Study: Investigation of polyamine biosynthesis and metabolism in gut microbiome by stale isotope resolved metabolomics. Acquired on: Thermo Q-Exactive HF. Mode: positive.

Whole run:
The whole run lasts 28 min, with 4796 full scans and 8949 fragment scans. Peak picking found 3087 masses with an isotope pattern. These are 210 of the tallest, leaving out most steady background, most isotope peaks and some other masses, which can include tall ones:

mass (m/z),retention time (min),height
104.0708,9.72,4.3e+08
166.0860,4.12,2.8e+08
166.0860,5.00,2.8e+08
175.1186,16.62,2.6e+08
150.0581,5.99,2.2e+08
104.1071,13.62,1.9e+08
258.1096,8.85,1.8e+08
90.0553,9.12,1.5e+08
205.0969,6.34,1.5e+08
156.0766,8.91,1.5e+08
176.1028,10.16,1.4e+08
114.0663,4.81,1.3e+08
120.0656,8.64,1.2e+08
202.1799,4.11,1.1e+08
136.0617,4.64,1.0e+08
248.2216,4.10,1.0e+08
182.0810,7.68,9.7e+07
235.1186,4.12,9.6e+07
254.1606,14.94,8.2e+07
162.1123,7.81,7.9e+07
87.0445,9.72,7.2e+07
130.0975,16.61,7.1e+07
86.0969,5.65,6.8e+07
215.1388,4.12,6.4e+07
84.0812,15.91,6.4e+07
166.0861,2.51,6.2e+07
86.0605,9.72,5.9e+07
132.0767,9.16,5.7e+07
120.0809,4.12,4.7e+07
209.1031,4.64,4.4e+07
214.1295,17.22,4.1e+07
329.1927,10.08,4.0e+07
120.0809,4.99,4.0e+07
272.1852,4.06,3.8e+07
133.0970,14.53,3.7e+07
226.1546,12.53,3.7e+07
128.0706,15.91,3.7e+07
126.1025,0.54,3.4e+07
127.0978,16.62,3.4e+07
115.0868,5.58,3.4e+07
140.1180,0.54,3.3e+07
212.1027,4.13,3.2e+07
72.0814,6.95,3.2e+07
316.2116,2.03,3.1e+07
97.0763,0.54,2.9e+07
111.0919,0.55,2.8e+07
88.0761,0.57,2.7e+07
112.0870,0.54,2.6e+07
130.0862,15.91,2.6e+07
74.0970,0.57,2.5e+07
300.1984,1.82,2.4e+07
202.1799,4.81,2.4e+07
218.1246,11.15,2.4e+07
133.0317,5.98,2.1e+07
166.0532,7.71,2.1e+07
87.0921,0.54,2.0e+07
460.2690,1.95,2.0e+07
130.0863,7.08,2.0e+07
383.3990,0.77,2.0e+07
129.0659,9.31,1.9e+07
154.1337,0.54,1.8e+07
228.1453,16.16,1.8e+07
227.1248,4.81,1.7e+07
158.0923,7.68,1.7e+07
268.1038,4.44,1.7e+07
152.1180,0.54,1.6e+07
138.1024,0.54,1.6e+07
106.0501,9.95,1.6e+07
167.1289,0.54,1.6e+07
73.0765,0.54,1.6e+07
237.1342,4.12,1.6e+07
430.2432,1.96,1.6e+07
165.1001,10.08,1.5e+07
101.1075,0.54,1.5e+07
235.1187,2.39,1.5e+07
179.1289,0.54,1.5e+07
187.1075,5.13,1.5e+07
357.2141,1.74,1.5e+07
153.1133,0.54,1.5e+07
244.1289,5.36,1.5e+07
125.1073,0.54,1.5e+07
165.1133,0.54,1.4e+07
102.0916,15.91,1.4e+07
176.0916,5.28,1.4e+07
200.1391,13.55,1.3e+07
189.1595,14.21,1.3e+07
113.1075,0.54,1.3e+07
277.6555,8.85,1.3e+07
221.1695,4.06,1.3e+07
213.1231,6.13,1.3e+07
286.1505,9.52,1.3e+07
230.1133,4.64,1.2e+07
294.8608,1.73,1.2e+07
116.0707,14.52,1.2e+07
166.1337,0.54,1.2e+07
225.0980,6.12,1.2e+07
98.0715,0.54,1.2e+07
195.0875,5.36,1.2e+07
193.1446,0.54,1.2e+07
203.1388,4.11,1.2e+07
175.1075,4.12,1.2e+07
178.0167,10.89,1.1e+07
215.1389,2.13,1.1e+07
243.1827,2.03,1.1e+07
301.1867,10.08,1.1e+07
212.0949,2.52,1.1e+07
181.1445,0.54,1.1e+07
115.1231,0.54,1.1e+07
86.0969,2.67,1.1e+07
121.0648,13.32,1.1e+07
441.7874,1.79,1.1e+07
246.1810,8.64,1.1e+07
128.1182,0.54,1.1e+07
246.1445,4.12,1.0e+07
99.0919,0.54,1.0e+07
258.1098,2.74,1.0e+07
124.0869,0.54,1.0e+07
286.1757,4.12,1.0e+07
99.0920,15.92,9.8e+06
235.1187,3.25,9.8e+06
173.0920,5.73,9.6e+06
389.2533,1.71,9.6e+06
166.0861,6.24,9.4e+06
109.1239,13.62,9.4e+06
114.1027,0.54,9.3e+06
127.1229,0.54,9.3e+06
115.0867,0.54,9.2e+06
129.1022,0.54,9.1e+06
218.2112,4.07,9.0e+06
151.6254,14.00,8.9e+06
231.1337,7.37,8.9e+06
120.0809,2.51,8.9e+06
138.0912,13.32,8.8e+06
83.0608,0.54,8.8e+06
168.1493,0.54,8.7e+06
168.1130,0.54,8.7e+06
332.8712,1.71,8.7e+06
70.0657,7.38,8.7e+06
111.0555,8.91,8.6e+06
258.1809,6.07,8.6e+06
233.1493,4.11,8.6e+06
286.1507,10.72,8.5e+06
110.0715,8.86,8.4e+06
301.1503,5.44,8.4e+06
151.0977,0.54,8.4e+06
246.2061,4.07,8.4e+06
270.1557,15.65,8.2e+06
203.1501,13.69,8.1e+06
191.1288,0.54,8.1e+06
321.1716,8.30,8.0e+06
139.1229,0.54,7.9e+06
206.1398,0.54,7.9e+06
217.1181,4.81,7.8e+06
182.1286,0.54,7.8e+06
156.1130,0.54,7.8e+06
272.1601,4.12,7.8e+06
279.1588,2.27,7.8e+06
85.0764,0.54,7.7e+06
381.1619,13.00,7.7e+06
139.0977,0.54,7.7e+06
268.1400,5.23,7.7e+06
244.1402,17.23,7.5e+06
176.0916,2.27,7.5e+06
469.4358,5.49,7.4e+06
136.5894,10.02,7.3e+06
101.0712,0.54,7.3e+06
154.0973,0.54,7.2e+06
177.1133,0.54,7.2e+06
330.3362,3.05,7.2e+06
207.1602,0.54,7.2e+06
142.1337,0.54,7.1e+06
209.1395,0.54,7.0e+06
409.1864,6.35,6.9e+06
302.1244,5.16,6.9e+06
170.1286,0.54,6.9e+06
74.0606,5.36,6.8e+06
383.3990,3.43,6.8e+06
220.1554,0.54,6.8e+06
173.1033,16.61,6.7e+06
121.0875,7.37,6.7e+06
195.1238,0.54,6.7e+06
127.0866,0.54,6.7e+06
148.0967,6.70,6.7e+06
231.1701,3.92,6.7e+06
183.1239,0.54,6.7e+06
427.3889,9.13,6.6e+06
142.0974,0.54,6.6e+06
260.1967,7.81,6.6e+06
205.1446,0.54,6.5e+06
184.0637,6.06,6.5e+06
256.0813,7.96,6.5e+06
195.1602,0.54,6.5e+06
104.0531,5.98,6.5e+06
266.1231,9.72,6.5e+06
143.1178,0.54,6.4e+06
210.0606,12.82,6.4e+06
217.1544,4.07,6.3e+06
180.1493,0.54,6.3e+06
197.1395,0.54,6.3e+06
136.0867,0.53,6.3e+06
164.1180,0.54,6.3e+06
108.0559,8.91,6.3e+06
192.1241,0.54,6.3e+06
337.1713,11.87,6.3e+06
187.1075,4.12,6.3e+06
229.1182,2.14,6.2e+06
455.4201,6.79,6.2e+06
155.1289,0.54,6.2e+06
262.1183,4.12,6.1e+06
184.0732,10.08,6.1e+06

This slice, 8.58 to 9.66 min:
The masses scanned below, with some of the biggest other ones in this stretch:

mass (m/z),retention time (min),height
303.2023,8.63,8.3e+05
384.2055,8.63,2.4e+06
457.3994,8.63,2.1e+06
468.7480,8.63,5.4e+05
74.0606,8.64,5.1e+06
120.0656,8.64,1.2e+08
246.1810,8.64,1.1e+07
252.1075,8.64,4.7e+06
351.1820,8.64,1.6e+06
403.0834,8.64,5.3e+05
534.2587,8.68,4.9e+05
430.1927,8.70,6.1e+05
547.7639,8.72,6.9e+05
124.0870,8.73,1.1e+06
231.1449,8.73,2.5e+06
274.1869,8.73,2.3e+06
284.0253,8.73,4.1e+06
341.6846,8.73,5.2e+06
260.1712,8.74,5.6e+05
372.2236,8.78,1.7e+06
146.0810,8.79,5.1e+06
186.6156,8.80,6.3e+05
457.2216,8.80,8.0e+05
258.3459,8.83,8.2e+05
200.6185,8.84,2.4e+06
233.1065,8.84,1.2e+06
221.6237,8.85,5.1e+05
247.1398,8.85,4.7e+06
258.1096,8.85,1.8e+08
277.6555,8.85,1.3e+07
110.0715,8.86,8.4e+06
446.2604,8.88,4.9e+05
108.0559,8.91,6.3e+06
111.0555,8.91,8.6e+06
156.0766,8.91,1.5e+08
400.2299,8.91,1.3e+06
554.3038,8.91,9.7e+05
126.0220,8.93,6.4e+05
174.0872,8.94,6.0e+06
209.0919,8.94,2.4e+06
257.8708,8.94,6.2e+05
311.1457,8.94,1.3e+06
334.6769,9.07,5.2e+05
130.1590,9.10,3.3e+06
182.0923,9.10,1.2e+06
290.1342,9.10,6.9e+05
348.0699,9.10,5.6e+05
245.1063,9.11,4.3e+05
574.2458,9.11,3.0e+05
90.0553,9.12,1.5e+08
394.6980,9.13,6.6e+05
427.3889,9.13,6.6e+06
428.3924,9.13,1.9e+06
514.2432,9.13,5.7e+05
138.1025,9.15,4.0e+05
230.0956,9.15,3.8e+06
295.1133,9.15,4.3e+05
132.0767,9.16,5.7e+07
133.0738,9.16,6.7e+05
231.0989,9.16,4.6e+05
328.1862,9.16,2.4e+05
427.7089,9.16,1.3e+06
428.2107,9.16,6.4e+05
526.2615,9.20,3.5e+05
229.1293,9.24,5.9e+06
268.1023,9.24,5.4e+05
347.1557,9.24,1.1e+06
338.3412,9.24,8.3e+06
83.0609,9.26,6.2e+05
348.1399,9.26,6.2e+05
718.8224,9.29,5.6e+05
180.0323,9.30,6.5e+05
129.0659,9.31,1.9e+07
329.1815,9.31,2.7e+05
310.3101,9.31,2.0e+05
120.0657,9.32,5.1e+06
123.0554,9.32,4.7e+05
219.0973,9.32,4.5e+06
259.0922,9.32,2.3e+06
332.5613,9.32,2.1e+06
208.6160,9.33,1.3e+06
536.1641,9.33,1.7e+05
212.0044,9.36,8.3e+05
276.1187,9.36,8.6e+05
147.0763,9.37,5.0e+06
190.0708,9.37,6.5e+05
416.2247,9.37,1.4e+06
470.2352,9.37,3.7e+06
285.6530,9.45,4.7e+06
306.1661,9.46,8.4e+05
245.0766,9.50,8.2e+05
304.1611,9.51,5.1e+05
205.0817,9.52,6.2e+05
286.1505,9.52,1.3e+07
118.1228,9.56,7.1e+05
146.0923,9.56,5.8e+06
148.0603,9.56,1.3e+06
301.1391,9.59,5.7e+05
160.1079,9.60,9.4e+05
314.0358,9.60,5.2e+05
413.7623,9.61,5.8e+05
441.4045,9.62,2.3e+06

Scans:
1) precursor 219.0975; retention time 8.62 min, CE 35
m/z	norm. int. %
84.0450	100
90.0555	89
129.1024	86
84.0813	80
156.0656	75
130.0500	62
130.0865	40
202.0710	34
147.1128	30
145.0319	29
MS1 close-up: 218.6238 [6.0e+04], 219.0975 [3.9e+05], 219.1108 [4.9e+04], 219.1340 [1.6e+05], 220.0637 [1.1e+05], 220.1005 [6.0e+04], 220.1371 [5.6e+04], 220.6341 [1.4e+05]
Likely formula C8H14N2O5 ([M+H]+, ion C8H15N2O5+).
Fragment ions:
84.0450 C4H6NO+
84.0813 C5H10N+
90.0555 C3H8NO2+
129.1024 C6H13N2O+ loss of C2H2O4
130.0500 C5H8NO3+ loss of C3H7NO2
130.0865 C6H12NO2+ loss of C2H3NO3
147.1128 C6H15N2O2+ loss of C2O3
156.0656 C7H10NO3+ loss of CH5NO2
202.0710 C8H12NO5+ loss of NH3
Ranked candidates for C8H14N2O5 [M+H]+:
CC(NC(=O)CCC(N)C(=O)O)C(=O)O 0.11
none of these 0.89

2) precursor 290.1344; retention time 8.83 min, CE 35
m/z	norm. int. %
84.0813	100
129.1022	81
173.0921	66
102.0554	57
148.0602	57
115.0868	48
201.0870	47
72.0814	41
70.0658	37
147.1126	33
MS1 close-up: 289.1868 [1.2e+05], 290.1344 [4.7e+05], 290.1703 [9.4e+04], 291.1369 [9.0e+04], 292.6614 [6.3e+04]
Likely formula C11H19N3O6 ([M+H]+, ion C11H20N3O6+).
Fragment ions:
70.0658 C4H8N+
72.0814 C4H10N+
84.0813 C5H10N+
102.0554 C4H8NO2+
115.0868 C5H11N2O+
129.1022 C6H13N2O+
147.1126 C6H15N2O2+
148.0602 C5H10NO4+
173.0921 C7H13N2O3+
201.0870 C8H13N2O4+ loss of C3H7NO2
Ranked candidates for C11H19N3O6 [M+H]+:
Ala-Ala-Glu, CC(N)C(=O)NC(C)C(=O)NC(CCC(=O)O)C(=O)O 0.15
none of these 0.85

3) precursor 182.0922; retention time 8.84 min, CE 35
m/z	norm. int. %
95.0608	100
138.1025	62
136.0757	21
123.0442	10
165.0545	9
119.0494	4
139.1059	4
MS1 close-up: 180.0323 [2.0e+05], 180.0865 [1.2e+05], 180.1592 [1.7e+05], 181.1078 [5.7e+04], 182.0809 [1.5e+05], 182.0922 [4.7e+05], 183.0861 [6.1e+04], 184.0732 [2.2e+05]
Composition C8H12N3O2+; not identified further.
Fragment ions:
95.0608 C5H7N2+ loss of C3H5NO2
123.0442 C7H7O2+ loss of CH5N3
138.1025 C7H12N3+ loss of CO2

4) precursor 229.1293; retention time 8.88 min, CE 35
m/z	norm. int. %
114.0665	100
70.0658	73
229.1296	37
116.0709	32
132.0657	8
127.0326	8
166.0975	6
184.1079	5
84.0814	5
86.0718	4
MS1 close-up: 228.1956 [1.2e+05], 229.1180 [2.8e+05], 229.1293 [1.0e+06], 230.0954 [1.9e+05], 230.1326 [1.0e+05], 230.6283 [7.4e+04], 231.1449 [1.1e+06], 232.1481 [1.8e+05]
Tentative: N(delta)-(5-Methyl-4-oxo-2-imidazolin-2-yl)ornithine (C9H16N4O3, [M+H]+), C1(C)N=C(NCCCC(N)C(=O)O)NC1=O, or a close isomer. The isomer Cc1[nH]c(NCCCC(N)C(=O)O)nc1O fits about as well.
Fragment ions:
70.0658 C4H8N+
86.0718 C3H8N3+
114.0665 C4H8N3O+
166.0975 C8H12N3O+ loss of CH5NO2
184.1079 C8H14N3O2+ loss of CH3NO
229.1296 C9H17N4O3+ precursor

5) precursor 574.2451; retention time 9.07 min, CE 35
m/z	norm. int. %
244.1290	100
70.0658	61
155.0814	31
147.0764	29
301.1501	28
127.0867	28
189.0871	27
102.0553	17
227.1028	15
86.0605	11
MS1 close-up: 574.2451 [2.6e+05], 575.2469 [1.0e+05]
Likely formula C22H35N7O11 ([M+H]+, ion C22H36N7O11+). Likely class: Polypeptides.
Fragment ions:
70.0658 C4H8N+
86.0605 C4H8NO+
102.0553 C4H8NO2+
127.0867 C6H11N2O+
147.0764 C5H11N2O3+
155.0814 C7H11N2O2+
189.0871 C7H13N2O4+
227.1028 C10H15N2O4+
244.1290 C10H18N3O4+
301.1501 C11H25O9+
Ranked candidates for C22H35N7O11 [M+H]+:
NCC(=O)NC(CO)C(=O)NC(CCC(=O)O)C(=O)NCC(=O)N1CCCC1C(=O)NC(CCC(N)=O)C(=O)O (in silico) 0.10
none of these 0.90

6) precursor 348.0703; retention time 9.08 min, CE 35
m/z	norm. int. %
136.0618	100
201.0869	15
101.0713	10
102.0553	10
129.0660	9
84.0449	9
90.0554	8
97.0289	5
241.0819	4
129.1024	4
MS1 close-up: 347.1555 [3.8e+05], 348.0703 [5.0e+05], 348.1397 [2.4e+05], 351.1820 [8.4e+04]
Likely adenosine 5'-monophosphate, Nc1ncnc2c1ncn2C1OC(COP(=O)(O)O)C(O)C1O (C10H14N5O7P, [M+H]+). Likely class: Purine nucleotides.
Fragment ions:
84.0449 C4H6NO+
90.0554 C3H8NO2+
97.0289 C5H5O2+
101.0713 C4H9N2O+
102.0553 C4H8NO2+
129.0660 C5H9N2O2+
129.1024 C6H13N2O+
136.0618 C5H6N5+ protonated adenine
201.0869 C8H13N2O4+
Ranked candidates for C10H14N5O7P [M+H]+:
adenosine 5'-monophosphate, Nc1ncnc2c1ncn2C1OC(COP(=O)(O)O)C(O)C1O 0.87
none of these 0.13

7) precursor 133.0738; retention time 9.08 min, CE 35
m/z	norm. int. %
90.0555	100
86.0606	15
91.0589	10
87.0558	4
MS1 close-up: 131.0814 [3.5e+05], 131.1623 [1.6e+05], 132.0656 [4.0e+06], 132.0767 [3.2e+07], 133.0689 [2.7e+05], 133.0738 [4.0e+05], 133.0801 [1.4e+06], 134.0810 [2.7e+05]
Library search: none. Formula: undetermined. Low-mass fragments fit 90.0555 C3H8NO2+, 86.0606 C4H8NO+. The spectrum may be mixed.

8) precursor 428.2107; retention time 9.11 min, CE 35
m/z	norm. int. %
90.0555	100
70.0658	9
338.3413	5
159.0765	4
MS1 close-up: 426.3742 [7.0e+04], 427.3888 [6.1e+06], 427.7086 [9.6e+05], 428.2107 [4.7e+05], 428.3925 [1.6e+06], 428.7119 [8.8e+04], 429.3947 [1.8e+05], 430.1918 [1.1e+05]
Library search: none. Formula: undetermined. Low-mass fragments fit 90.0555 C3H8NO2+, 70.0658 C4H8N+. The spectrum may be mixed.

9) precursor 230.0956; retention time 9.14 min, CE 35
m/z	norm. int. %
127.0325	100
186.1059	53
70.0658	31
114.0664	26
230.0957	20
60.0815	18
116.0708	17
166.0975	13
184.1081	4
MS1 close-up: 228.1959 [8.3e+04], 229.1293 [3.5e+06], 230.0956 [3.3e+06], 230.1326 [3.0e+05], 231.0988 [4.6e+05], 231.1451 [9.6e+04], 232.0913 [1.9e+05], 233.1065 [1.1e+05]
Level 3: C9H15N3O2S | [M+H]+ | Ergothioneine or isomer | C[N+](C)(C)C(Cc1c[nH]c(=S)[nH]1)C(=O)[O-].
Fragment ions:
60.0815 C3H10N+
127.0325 C5H7N2S+
186.1059 C8H16N3S+ loss of CO2
230.0957 C9H16N3O2S+ precursor

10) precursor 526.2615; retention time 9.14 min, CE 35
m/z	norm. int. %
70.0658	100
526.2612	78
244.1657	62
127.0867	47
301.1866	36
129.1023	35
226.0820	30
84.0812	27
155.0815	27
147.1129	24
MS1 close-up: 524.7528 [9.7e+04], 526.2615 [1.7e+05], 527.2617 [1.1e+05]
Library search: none. Formula: undetermined. Low-mass fragments fit 155.0815 C7H11N2O2+, 147.1129 C6H15N2O2+, 129.1023 C6H13N2O+, 127.0867 C6H11N2O+, 84.0812 C5H10N+, 70.0658 C4H8N+. Commonly read as 84.0812 (lysine or pipecolate immonium), 70.0658 (proline immonium), though other structures fit.

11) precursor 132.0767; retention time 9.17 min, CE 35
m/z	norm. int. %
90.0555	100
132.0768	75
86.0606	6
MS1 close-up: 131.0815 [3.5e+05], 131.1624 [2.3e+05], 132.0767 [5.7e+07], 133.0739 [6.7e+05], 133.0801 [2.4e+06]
Likely Creatine, CN(CC(=O)O)C(=N)N (C4H9N3O2, [M+H]+). Likely class: Carboxylic acids and derivatives.
Fragment ions:
90.0555 C3H8NO2+ loss of CH2N2
132.0768 C4H10N3O2+ precursor
Ranked candidates for C4H9N3O2 [M+H]+:
Creatine, CN(CC(=O)O)C(=N)N 0.87
none of these 0.13

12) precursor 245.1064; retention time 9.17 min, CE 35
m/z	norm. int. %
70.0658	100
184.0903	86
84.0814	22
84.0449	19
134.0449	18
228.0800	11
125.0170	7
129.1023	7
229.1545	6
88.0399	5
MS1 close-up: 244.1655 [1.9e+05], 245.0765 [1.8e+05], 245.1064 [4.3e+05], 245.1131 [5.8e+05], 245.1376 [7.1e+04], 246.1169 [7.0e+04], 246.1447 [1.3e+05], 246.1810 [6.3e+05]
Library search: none. Candidate ion formulas, none certain: C9H17N4O2S+ 0.79. Top candidate: [M+H]+ of C9H16N4O2S. Under C9H17N4O2S+: assigned product ions: 228.0800 C9H14N3O2S+, 184.0903 C8H14N3S+, 129.1023 C6H13N2O+, 125.0170 C5H5N2S+, 88.0399 C3H6NO2+, 84.0814 C5H10N+, 84.0449 C4H6NO+, 70.0658 C4H8N+. The spectrum may be mixed.

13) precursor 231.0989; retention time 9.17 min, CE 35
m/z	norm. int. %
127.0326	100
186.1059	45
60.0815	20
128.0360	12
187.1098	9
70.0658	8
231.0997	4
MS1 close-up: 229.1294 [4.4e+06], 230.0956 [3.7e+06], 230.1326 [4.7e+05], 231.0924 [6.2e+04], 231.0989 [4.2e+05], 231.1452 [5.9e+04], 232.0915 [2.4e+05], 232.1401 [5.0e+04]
Composition C9H16N3O2S+; not identified further. The selected precursor is its M+1 isotope peak.

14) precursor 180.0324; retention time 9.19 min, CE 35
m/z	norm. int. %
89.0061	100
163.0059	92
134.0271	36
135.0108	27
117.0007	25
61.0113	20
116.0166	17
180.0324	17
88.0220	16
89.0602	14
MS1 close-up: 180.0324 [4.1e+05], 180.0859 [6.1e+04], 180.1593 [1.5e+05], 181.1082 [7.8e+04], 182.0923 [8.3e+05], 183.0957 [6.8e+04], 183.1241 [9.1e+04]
Level 2: S-carboxymethyl-l-cysteine | C5H9NO4S | [M+H]+ | NC(CSCC(=O)O)C(=O)O.
Fragment ions:
61.0113 C2H5S+
88.0220 C3H6NS+ loss of C2H4O4
89.0061 C3H5OS+ loss of C2H5NO3
116.0166 C4H6NOS+ loss of CH2O2 + H2O
117.0007 C4H5O2S+ loss of CH5NO2
134.0271 C4H8NO2S+ loss of CH2O2
135.0108 C4H7O3S+ loss of CH3NO
163.0059 C5H7O4S+ loss of NH3
180.0324 C5H10NO4S+ precursor

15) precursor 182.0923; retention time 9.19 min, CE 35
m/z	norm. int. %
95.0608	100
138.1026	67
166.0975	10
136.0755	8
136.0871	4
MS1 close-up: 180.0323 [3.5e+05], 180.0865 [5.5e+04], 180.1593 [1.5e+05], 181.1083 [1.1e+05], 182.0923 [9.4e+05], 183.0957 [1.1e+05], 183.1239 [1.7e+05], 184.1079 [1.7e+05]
Composition C8H12N3O2+; not identified further.
Fragment ions:
95.0608 C5H7N2+ loss of C3H5NO2
136.0871 C7H10N3+ loss of CH2O2
138.1026 C7H12N3+ loss of CO2

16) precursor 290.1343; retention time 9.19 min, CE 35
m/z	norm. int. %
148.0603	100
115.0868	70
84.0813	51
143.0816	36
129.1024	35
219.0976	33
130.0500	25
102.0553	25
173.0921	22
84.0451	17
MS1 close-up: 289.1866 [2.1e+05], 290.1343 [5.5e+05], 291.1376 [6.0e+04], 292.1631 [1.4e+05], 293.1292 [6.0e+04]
[M+H]+ of C11H19N3O6; a weak lead is Ala-Ala-Glu, CC(N)C(=O)NC(C)C(=O)NC(CCC(=O)O)C(=O)O or something close to it.
Fragment ions:
84.0451 C4H6NO+
84.0813 C5H10N+
102.0553 C4H8NO2+
115.0868 C5H11N2O+
129.1024 C6H13N2O+
130.0500 C5H8NO3+
143.0816 C6H11N2O2+
148.0603 C5H10NO4+
173.0921 C7H13N2O3+
219.0976 C8H15N2O5+ loss of C3H5NO

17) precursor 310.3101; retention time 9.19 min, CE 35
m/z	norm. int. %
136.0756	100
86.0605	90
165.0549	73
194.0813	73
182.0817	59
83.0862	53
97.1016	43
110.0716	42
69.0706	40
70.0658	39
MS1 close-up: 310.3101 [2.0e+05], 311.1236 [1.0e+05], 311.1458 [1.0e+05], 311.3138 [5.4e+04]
Composition C20H40NO+; not identified further.

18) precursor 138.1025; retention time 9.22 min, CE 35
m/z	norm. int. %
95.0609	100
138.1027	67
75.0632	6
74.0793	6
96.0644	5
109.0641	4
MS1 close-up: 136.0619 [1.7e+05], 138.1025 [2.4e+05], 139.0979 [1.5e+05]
This mass peaks at the same time as that of scan 3, which has this ion among its fragments, so it may be a piece formed before the scan. Without that clue: Composition C7H12N3+; not identified further. A better scan would help confirm this.
Fragment ions:
95.0609 C5H7N2+ loss of C2H5N
138.1027 C7H12N3+ precursor

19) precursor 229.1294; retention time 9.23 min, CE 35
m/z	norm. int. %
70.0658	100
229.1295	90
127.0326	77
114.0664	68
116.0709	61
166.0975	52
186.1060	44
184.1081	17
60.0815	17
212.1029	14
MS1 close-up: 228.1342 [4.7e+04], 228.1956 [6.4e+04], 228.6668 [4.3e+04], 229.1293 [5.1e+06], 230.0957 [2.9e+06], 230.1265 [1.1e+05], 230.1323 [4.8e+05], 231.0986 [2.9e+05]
Tentatively CC1NC(=NCCCC(N)C(=O)O)N=C1O (C9H16N4O3, [M+H]+).
Fragment ions:
60.0815 C3H10N+
70.0658 C4H8N+
114.0664 C4H8N3O+
116.0709 C5H10NO2+
166.0975 C8H12N3O+ loss of CH5NO2
184.1081 C8H14N3O2+ loss of CH3NO
212.1029 C9H14N3O3+ loss of NH3
229.1295 C9H17N4O3+ precursor
Ranked candidates for C9H16N4O3 [M+H]+:
CC1NC(=NCCCC(N)C(=O)O)N=C1O 0.68
CC1N=C(NC(CCCN)C(=O)O)NC1=O 0.04
CC1C(=O)NC(=N)N1CCCC(N)C(=O)O 0.04
none of these 0.24

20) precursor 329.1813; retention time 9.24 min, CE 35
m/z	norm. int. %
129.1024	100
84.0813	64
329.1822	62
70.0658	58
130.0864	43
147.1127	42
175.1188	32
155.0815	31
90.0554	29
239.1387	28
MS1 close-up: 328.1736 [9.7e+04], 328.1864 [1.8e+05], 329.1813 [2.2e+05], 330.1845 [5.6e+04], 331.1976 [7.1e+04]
Best ion formula, uncertain: C14H25N4O5+.
Fragment ions:
70.0658 C4H8N+
84.0813 C5H10N+
90.0554 C3H8NO2+
129.1024 C6H13N2O+
130.0864 C6H12NO2+
147.1127 C6H15N2O2+
155.0815 C7H11N2O2+
175.1188 C6H15N4O2+
239.1387 C12H19N2O3+ loss of C2H6N2O2
329.1822 C14H25N4O5+ precursor

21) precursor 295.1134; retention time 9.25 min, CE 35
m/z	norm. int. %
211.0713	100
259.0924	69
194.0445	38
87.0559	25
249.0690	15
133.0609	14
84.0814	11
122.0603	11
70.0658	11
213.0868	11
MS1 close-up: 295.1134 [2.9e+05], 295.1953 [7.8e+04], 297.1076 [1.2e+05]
Likely formula C10H18N2O8 ([M+H]+, ion C10H19N2O8+).
Fragment ions:
70.0658 C4H8N+
84.0814 C5H10N+
87.0559 C3H7N2O+
122.0603 C7H8NO+
133.0609 C4H9N2O3+
194.0445 C9H8NO4+
211.0713 C9H11N2O4+
213.0868 C9H13N2O4+
259.0924 C10H15N2O6+ loss of 2 H2O

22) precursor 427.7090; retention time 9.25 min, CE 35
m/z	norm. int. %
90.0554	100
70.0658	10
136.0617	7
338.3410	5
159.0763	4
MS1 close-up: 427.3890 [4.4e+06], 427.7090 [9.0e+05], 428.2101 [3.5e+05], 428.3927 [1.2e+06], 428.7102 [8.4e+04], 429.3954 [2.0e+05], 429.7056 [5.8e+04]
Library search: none. Formula: undetermined. Low-mass fragments fit 90.0554 C3H8NO2+, 70.0658 C4H8N+. The spectrum may be mixed.

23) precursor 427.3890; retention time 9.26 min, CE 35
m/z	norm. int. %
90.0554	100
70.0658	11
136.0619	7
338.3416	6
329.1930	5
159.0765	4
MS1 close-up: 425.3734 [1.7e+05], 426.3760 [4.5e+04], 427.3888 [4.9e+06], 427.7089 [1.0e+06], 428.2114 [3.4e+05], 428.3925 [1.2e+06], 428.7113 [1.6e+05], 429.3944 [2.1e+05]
A weak lead: FA 22:1 amide of alanine, C25H47NO3, [M+NH4]+.
Fragment ions:
70.0658 C4H8N+
90.0554 C3H8NO2+
159.0765 C6H11N2O3+
338.3416 C22H44NO+ loss of C3H7NO2

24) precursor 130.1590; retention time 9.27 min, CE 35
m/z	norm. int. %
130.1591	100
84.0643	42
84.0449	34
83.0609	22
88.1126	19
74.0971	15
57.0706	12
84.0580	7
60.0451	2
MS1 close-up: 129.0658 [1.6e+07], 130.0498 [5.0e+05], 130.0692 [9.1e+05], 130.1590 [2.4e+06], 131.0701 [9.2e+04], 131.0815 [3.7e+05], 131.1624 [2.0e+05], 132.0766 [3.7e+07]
Composition C8H20N+; not identified further. A better scan would help confirm this.

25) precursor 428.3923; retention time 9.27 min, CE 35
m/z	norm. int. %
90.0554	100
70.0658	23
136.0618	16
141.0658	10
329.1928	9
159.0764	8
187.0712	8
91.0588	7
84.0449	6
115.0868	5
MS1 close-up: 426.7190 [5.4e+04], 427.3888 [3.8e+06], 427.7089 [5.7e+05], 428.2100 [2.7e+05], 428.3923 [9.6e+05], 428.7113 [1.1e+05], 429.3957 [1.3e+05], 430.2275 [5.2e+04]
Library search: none. Formula: undetermined. Low-mass fragments fit 159.0764 C6H11N2O3+, 141.0658 C6H9N2O2+, 136.0618 C5H6N5+, 90.0554 C3H8NO2+, 84.0449 C4H6NO+, 70.0658 C4H8N+. Commonly read as 136.0618 (protonated adenine), 70.0658 (proline immonium), though other structures fit.

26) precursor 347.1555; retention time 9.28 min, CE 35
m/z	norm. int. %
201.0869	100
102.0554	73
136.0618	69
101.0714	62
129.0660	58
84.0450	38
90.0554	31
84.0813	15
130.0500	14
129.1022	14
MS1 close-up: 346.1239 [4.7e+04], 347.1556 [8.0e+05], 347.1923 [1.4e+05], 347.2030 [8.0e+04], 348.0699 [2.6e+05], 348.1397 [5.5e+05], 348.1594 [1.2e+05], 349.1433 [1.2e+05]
Likely formula C13H22N4O7 ([M+H]+, ion C13H23N4O7+).
Fragment ions:
84.0450 C4H6NO+
84.0813 C5H10N+
90.0554 C3H8NO2+
101.0714 C4H9N2O+
102.0554 C4H8NO2+
129.0660 C5H9N2O2+
129.1022 C6H13N2O+
130.0500 C5H8NO3+
201.0869 C8H13N2O4+

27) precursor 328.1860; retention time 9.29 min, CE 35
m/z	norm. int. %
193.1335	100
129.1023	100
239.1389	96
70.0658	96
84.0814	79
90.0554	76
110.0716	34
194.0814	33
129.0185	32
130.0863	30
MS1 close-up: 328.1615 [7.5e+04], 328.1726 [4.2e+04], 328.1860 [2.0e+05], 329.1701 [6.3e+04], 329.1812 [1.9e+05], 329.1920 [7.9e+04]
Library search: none. Formula: undetermined. Low-mass fragments fit 130.0863 C6H12NO2+, 129.1023 C6H13N2O+, 129.0185 C5H5O4+, 110.0716 C5H8N3+, 90.0554 C3H8NO2+, 84.0814 C5H10N+, 70.0658 C4H8N+. Commonly read as 110.0716 (histidine immonium), 84.0814 (lysine or pipecolate immonium), 70.0658 (proline immonium), though other structures fit.

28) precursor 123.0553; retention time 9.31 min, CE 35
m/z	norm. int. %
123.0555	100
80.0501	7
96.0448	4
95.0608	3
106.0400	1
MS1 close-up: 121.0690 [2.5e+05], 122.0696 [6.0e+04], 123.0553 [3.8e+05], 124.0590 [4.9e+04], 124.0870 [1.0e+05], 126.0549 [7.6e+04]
[M+H]+ of C6H6N2O; a weak lead is Nicotinamide, NC(=O)c1cccnc1 or something close to it.
Fragment ions:
80.0501 C5H6N+ loss of HNCO
95.0608 C5H7N2+ loss of CO
96.0448 C5H6NO+ loss of HCN
123.0555 C6H7N2O+ precursor
Ranked candidates for C6H6N2O [M+H]+:
Nicotinamide, NC(=O)c1cccnc1 0.45
Isonicotinamide, NC(=O)c1ccncc1 0.04
none of these 0.51

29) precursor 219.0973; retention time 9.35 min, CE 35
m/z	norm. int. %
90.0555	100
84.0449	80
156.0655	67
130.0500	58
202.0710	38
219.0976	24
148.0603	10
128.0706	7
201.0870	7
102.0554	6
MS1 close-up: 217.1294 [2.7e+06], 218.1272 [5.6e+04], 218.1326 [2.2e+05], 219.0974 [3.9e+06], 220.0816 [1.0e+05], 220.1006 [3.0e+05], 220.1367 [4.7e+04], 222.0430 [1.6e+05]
Composition C8H15N2O5+; not identified further. Likely class: Carboxylic acids and derivatives.
Fragment ions:
84.0449 C4H6NO+
90.0555 C3H8NO2+
102.0554 C4H8NO2+
128.0706 C6H10NO2+ loss of C2H5NO3
130.0500 C5H8NO3+ loss of C3H7NO2
148.0603 C5H10NO4+ loss of C3H5NO
156.0655 C7H10NO3+ loss of CH5NO2
201.0870 C8H13N2O4+ loss of H2O
202.0710 C8H12NO5+ loss of NH3
219.0976 C8H15N2O5+ precursor

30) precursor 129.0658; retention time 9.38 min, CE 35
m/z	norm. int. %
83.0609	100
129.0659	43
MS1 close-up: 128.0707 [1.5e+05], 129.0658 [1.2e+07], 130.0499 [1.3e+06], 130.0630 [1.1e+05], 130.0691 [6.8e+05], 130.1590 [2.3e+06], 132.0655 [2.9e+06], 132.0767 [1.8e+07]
Composition C5H9N2O2+; not identified further.
Fragment ions:
83.0609 C4H7N2+ loss of CH2O2
129.0659 C5H9N2O2+ precursor

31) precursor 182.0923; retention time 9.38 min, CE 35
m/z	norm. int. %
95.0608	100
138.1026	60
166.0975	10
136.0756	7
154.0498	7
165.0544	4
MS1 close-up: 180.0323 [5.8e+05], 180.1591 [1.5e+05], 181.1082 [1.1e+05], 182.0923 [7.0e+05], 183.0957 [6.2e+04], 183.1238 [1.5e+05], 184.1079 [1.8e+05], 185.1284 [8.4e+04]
Composition C8H12N3O2+; not identified further.
Fragment ions:
95.0608 C5H7N2+ loss of C3H5NO2
138.1026 C7H12N3+ loss of CO2

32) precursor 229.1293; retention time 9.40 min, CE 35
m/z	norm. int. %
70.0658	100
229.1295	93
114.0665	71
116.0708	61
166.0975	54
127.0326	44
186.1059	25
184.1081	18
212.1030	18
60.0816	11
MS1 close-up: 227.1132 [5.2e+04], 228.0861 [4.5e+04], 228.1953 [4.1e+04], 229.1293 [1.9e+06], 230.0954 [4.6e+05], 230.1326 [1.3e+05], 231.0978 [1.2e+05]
Tentative: N(delta)-(5-Methyl-4-oxo-2-imidazolin-2-yl)ornithine (C9H16N4O3, [M+H]+), CC1N=C(NCCCC(N)C(=O)O)NC1=O, or a close isomer. The isomer Cc1[nH]c(NCCCC(N)C(=O)O)nc1O fits about as well.
Fragment ions:
70.0658 C4H8N+
114.0665 C4H8N3O+
116.0708 C5H10NO2+
166.0975 C8H12N3O+ loss of CH5NO2
184.1081 C8H14N3O2+ loss of CH3NO
212.1030 C9H14N3O3+ loss of NH3
229.1295 C9H17N4O3+ precursor

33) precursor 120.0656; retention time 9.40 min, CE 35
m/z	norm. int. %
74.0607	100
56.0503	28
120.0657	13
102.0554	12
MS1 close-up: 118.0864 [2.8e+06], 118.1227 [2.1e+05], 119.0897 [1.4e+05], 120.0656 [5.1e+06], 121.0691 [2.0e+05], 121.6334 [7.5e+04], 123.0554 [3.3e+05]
Composition C4H10NO3+; not identified further.
Fragment ions:
56.0503 C3H6N+ loss of CH2O2 + H2O
74.0607 C3H8NO+ loss of CH2O2
102.0554 C4H8NO2+ loss of H2O
120.0657 C4H10NO3+ precursor

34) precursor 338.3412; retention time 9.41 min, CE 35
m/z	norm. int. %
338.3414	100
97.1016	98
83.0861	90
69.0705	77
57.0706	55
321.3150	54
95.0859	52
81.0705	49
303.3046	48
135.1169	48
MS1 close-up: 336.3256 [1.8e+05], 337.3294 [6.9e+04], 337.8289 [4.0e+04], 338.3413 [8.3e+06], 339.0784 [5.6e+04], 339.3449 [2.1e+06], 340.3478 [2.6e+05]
Composition C22H44NO+; not identified further.
Fragment ions:
57.0706 C4H9+
69.0705 C5H9+
81.0705 C6H9+
83.0861 C6H11+
95.0859 C7H11+
97.1016 C7H13+
135.1169 C10H15+
303.3046 C22H39+ loss of H2O + NH3
321.3150 C22H41O+ loss of NH3
338.3414 C22H44NO+ precursor

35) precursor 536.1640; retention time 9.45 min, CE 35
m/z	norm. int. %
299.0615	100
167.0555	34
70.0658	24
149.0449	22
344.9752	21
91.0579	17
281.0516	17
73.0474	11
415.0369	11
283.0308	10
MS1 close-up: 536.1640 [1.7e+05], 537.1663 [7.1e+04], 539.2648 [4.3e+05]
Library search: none. Formula: undetermined. Low-mass fragments fit 149.0449 C5H9O5+, 70.0658 C4H8N+. Commonly read as 70.0658 (proline immonium), though other structures fit.

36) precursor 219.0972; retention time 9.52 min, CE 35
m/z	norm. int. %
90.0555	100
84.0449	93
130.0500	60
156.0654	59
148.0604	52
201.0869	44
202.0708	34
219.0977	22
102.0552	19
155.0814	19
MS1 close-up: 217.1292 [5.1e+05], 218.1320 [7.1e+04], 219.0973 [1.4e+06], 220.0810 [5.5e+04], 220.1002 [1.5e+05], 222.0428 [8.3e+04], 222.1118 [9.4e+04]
Likely formula C8H14N2O5 ([M+H]+, ion C8H15N2O5+). Likely class: Carboxylic acids and derivatives.
Fragment ions:
84.0449 C4H6NO+
90.0555 C3H8NO2+
102.0552 C4H8NO2+
130.0500 C5H8NO3+ loss of C3H7NO2
148.0604 C5H10NO4+ loss of C3H5NO
155.0814 C7H11N2O2+ loss of CH2O2 + H2O
156.0654 C7H10NO3+ loss of CH5NO2
201.0869 C8H13N2O4+ loss of H2O
202.0708 C8H12NO5+ loss of NH3
219.0977 C8H15N2O5+ precursor
Ranked candidates for C8H14N2O5 [M+H]+:
Alanine glutamate, CC(N)C(=O)NC(CCC(=O)O)C(=O)O 0.47
r-glutamyl alanine, CC(NC(=O)C(N)CCC(=O)O)C(=O)O 0.04
none of these 0.49

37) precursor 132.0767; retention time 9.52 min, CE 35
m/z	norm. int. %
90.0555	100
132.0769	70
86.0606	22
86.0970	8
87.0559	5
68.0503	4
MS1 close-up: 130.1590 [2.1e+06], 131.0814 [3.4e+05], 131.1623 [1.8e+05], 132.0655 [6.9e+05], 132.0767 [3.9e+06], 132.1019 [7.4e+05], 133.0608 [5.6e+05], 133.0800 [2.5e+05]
C4H9N3O2, seen as [M+H]+. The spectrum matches Creatine, CN(CC(=O)O)C(=N)N (MSI level 2).
Fragment ions:
87.0559 C3H7N2O+ loss of CH3NO
90.0555 C3H8NO2+ loss of CH2N2
132.0769 C4H10N3O2+ precursor

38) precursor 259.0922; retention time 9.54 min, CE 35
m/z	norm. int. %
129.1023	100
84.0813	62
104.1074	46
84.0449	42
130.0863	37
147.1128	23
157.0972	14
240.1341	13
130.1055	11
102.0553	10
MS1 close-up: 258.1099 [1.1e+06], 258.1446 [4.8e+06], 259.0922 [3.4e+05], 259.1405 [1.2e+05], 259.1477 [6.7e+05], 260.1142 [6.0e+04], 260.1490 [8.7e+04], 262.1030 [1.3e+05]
Composition C10H15N2O6+; not identified further.
Fragment ions:
84.0449 C4H6NO+
84.0813 C5H10N+
102.0553 C4H8NO2+
129.1023 C6H13N2O+
130.0863 C6H12NO2+
157.0972 C7H13N2O2+
Ranked candidates:
PyroGlu-Glu, O=C(O)CCC(NC(=O)C1CCC(=O)N1)C(=O)O as [M+H]+ 0.17
Glu-glu, NC(CCC(=O)O)C(=O)NC(CCC(=O)O)C(=O)O as [M+H-H2O]+ 0.06
O=C(O)CCC1N=C(O)C(CCC(=O)O)N=C1O as [M+H]+ 0.05
none of these 0.72

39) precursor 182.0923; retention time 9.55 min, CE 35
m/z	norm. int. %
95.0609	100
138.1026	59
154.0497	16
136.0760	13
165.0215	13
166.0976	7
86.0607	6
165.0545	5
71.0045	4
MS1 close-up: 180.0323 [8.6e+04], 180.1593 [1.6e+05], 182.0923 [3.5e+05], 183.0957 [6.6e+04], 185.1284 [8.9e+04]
Composition C8H12N3O2+; not identified further.
Fragment ions:
86.0607 C4H8NO+ loss of C4H4N2O
95.0609 C5H7N2+ loss of C3H5NO2
138.1026 C7H12N3+ loss of CO2

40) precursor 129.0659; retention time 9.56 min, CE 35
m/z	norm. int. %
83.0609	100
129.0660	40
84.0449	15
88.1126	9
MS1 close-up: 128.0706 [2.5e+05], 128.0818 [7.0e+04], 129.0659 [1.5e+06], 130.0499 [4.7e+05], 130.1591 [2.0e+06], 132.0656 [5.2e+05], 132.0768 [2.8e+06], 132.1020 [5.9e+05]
Composition C5H9N2O2+; not identified further.
Fragment ions:
83.0609 C4H7N2+ loss of CH2O2
84.0449 C4H6NO+ loss of CH3NO
129.0660 C5H9N2O2+ precursor

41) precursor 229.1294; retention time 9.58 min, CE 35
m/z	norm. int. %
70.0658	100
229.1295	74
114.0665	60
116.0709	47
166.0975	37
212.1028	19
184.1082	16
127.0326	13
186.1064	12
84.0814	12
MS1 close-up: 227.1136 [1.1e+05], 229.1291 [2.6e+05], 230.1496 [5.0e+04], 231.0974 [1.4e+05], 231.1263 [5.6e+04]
[M+H]+ of C9H16N4O3. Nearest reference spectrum N(delta)-(5-Methyl-4-oxo-2-imidazolin-2-yl)ornithine, CC1N=C(NCCCC(N)C(=O)O)NC1=O; the fit is partial, so an isomer is as likely. Ambiguous: Cc1[nH]c(NCCCC(N)C(=O)O)nc1O fits too.
Fragment ions:
70.0658 C4H8N+
114.0665 C4H8N3O+
116.0709 C5H10NO2+
166.0975 C8H12N3O+ loss of CH5NO2
184.1082 C8H14N3O2+ loss of CH3NO
212.1028 C9H14N3O3+ loss of NH3
229.1295 C9H17N4O3+ precursor

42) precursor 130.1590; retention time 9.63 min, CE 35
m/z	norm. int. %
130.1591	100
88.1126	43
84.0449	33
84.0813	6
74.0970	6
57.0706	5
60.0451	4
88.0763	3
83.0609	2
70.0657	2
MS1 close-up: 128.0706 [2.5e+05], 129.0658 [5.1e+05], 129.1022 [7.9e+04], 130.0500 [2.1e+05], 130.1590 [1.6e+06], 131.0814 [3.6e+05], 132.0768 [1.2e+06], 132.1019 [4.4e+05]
Composition C8H20N+; not identified further.
Fragment ions:
57.0706 C4H9+ loss of C4H11N
74.0970 C4H12N+ loss of C4H8
88.1126 C5H14N+ loss of C3H6
130.1591 C8H20N+ precursor

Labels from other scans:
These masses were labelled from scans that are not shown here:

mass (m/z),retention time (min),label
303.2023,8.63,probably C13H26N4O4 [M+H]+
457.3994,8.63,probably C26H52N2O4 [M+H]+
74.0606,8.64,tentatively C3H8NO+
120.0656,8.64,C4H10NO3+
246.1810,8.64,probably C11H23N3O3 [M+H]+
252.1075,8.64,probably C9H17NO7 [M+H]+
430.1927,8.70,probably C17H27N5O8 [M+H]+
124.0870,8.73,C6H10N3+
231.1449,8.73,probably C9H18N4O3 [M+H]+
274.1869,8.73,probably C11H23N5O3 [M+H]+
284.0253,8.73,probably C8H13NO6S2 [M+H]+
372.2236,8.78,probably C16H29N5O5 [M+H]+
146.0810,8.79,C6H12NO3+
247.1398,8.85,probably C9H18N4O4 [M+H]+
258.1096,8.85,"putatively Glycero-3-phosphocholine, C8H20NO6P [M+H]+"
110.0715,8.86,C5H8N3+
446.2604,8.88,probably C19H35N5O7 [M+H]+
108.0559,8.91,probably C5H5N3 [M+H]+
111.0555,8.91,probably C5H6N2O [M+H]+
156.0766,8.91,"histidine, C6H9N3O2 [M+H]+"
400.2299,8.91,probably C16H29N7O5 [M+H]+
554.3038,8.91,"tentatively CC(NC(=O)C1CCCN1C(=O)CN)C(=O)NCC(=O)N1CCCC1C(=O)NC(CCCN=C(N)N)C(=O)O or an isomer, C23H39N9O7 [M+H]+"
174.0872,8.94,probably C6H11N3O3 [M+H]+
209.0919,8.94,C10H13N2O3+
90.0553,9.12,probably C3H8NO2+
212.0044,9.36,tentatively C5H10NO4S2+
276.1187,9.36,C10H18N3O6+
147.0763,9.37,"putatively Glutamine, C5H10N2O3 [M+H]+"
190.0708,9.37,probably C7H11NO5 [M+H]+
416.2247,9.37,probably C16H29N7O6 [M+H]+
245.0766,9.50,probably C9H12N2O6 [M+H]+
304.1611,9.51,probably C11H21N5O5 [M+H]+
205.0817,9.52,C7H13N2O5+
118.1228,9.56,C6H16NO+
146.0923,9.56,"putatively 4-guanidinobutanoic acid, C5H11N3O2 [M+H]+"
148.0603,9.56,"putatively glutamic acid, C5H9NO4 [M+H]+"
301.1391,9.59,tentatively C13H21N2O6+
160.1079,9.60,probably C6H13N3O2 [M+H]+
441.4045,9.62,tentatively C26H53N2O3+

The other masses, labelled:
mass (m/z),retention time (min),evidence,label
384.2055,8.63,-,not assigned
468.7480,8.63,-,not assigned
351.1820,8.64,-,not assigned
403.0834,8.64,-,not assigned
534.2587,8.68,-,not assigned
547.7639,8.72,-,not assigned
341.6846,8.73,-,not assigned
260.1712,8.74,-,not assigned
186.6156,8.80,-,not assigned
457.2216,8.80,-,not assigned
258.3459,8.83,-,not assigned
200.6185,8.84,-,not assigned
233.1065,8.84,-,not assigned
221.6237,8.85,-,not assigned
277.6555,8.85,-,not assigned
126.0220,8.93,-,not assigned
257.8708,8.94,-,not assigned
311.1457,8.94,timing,probably [2M+H]+ of the molecule that gives 156.0766 (histidine)
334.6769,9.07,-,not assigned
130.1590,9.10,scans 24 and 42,probably C8H20N+
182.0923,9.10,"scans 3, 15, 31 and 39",C8H12N3O2+
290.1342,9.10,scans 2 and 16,"tentatively Ala-Ala-Glu or an isomer, C11H19N3O6 [M+H]+"
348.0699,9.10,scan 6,"likely adenosine 5'-monophosphate, C10H14N5O7P [M+H]+"
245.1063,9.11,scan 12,not assigned
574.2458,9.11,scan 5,probably C22H35N7O11 [M+H]+
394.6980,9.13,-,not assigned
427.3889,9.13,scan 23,"tentatively FA 22:1 amide of alanine, C25H47NO3 [M+NH4]+"
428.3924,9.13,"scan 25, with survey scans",probably an isotope peak of 427.3889
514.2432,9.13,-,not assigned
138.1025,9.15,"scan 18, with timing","C7H12N3+, probably an in-source fragment of the molecule that gives 182.0923 (C8H12N3O2+)"
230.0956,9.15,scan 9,"tentatively Ergothioneine or an isomer, C9H15N3O2S [M+H]+"
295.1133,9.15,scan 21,probably C10H18N2O8 [M+H]+
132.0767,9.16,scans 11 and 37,"likely Creatine, C4H9N3O2 [M+H]+"
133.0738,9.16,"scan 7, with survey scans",probably an isotope peak of 132.0767
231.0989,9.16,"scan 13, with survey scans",probably an isotope peak of 230.0956
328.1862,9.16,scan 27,not assigned
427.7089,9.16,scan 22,not assigned
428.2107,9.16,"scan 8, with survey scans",probably an isotope peak of 427.7089
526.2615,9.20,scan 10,not assigned
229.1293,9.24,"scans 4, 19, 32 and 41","tentatively N(delta)-(5-Methyl-4-oxo-2-imidazolin-2-yl)ornithine or an isomer, C9H16N4O3 [M+H]+"
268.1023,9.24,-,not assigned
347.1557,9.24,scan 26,probably C13H22N4O7 [M+H]+
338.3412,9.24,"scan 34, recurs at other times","C22H44NO+ (perhaps background, or a peak's tail)"
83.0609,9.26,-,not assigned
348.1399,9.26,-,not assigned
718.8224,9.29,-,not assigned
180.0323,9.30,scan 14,"putatively S-carboxymethyl-l-cysteine, C5H9NO4S [M+H]+"
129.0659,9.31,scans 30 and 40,C5H9N2O2+
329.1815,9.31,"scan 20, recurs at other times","tentatively C14H25N4O5+ (perhaps background, or a peak's tail)"
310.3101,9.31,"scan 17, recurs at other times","probably C20H40NO+ (perhaps background, or a peak's tail)"
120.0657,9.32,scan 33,C4H10NO3+
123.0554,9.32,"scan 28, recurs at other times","tentatively Nicotinamide or an isomer, C6H6N2O [M+H]+ (perhaps background, or a peak's tail)"
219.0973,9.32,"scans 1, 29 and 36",probably C8H14N2O5 [M+H]+
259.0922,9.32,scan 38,C10H15N2O6+
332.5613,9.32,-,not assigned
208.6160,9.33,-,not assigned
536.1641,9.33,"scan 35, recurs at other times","not assigned (perhaps background, or a peak's tail)"
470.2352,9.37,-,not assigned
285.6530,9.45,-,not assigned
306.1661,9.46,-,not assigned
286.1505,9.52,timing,probably [M+H-H2O]+ of the molecule that gives 304.1611 (C11H21N5O5)
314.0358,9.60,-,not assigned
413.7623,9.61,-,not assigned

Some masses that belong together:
- At 8.91 min, 2 masses probably come from one molecule, histidine (C6H9N3O2): 156.0766 [M+H]+ and 311.1457 [2M+H]+.
- At 9.51 min, 2 masses probably come from one molecule, C11H21N5O5: 304.1611 [M+H]+ and 286.1505 [M+H-H2O]+.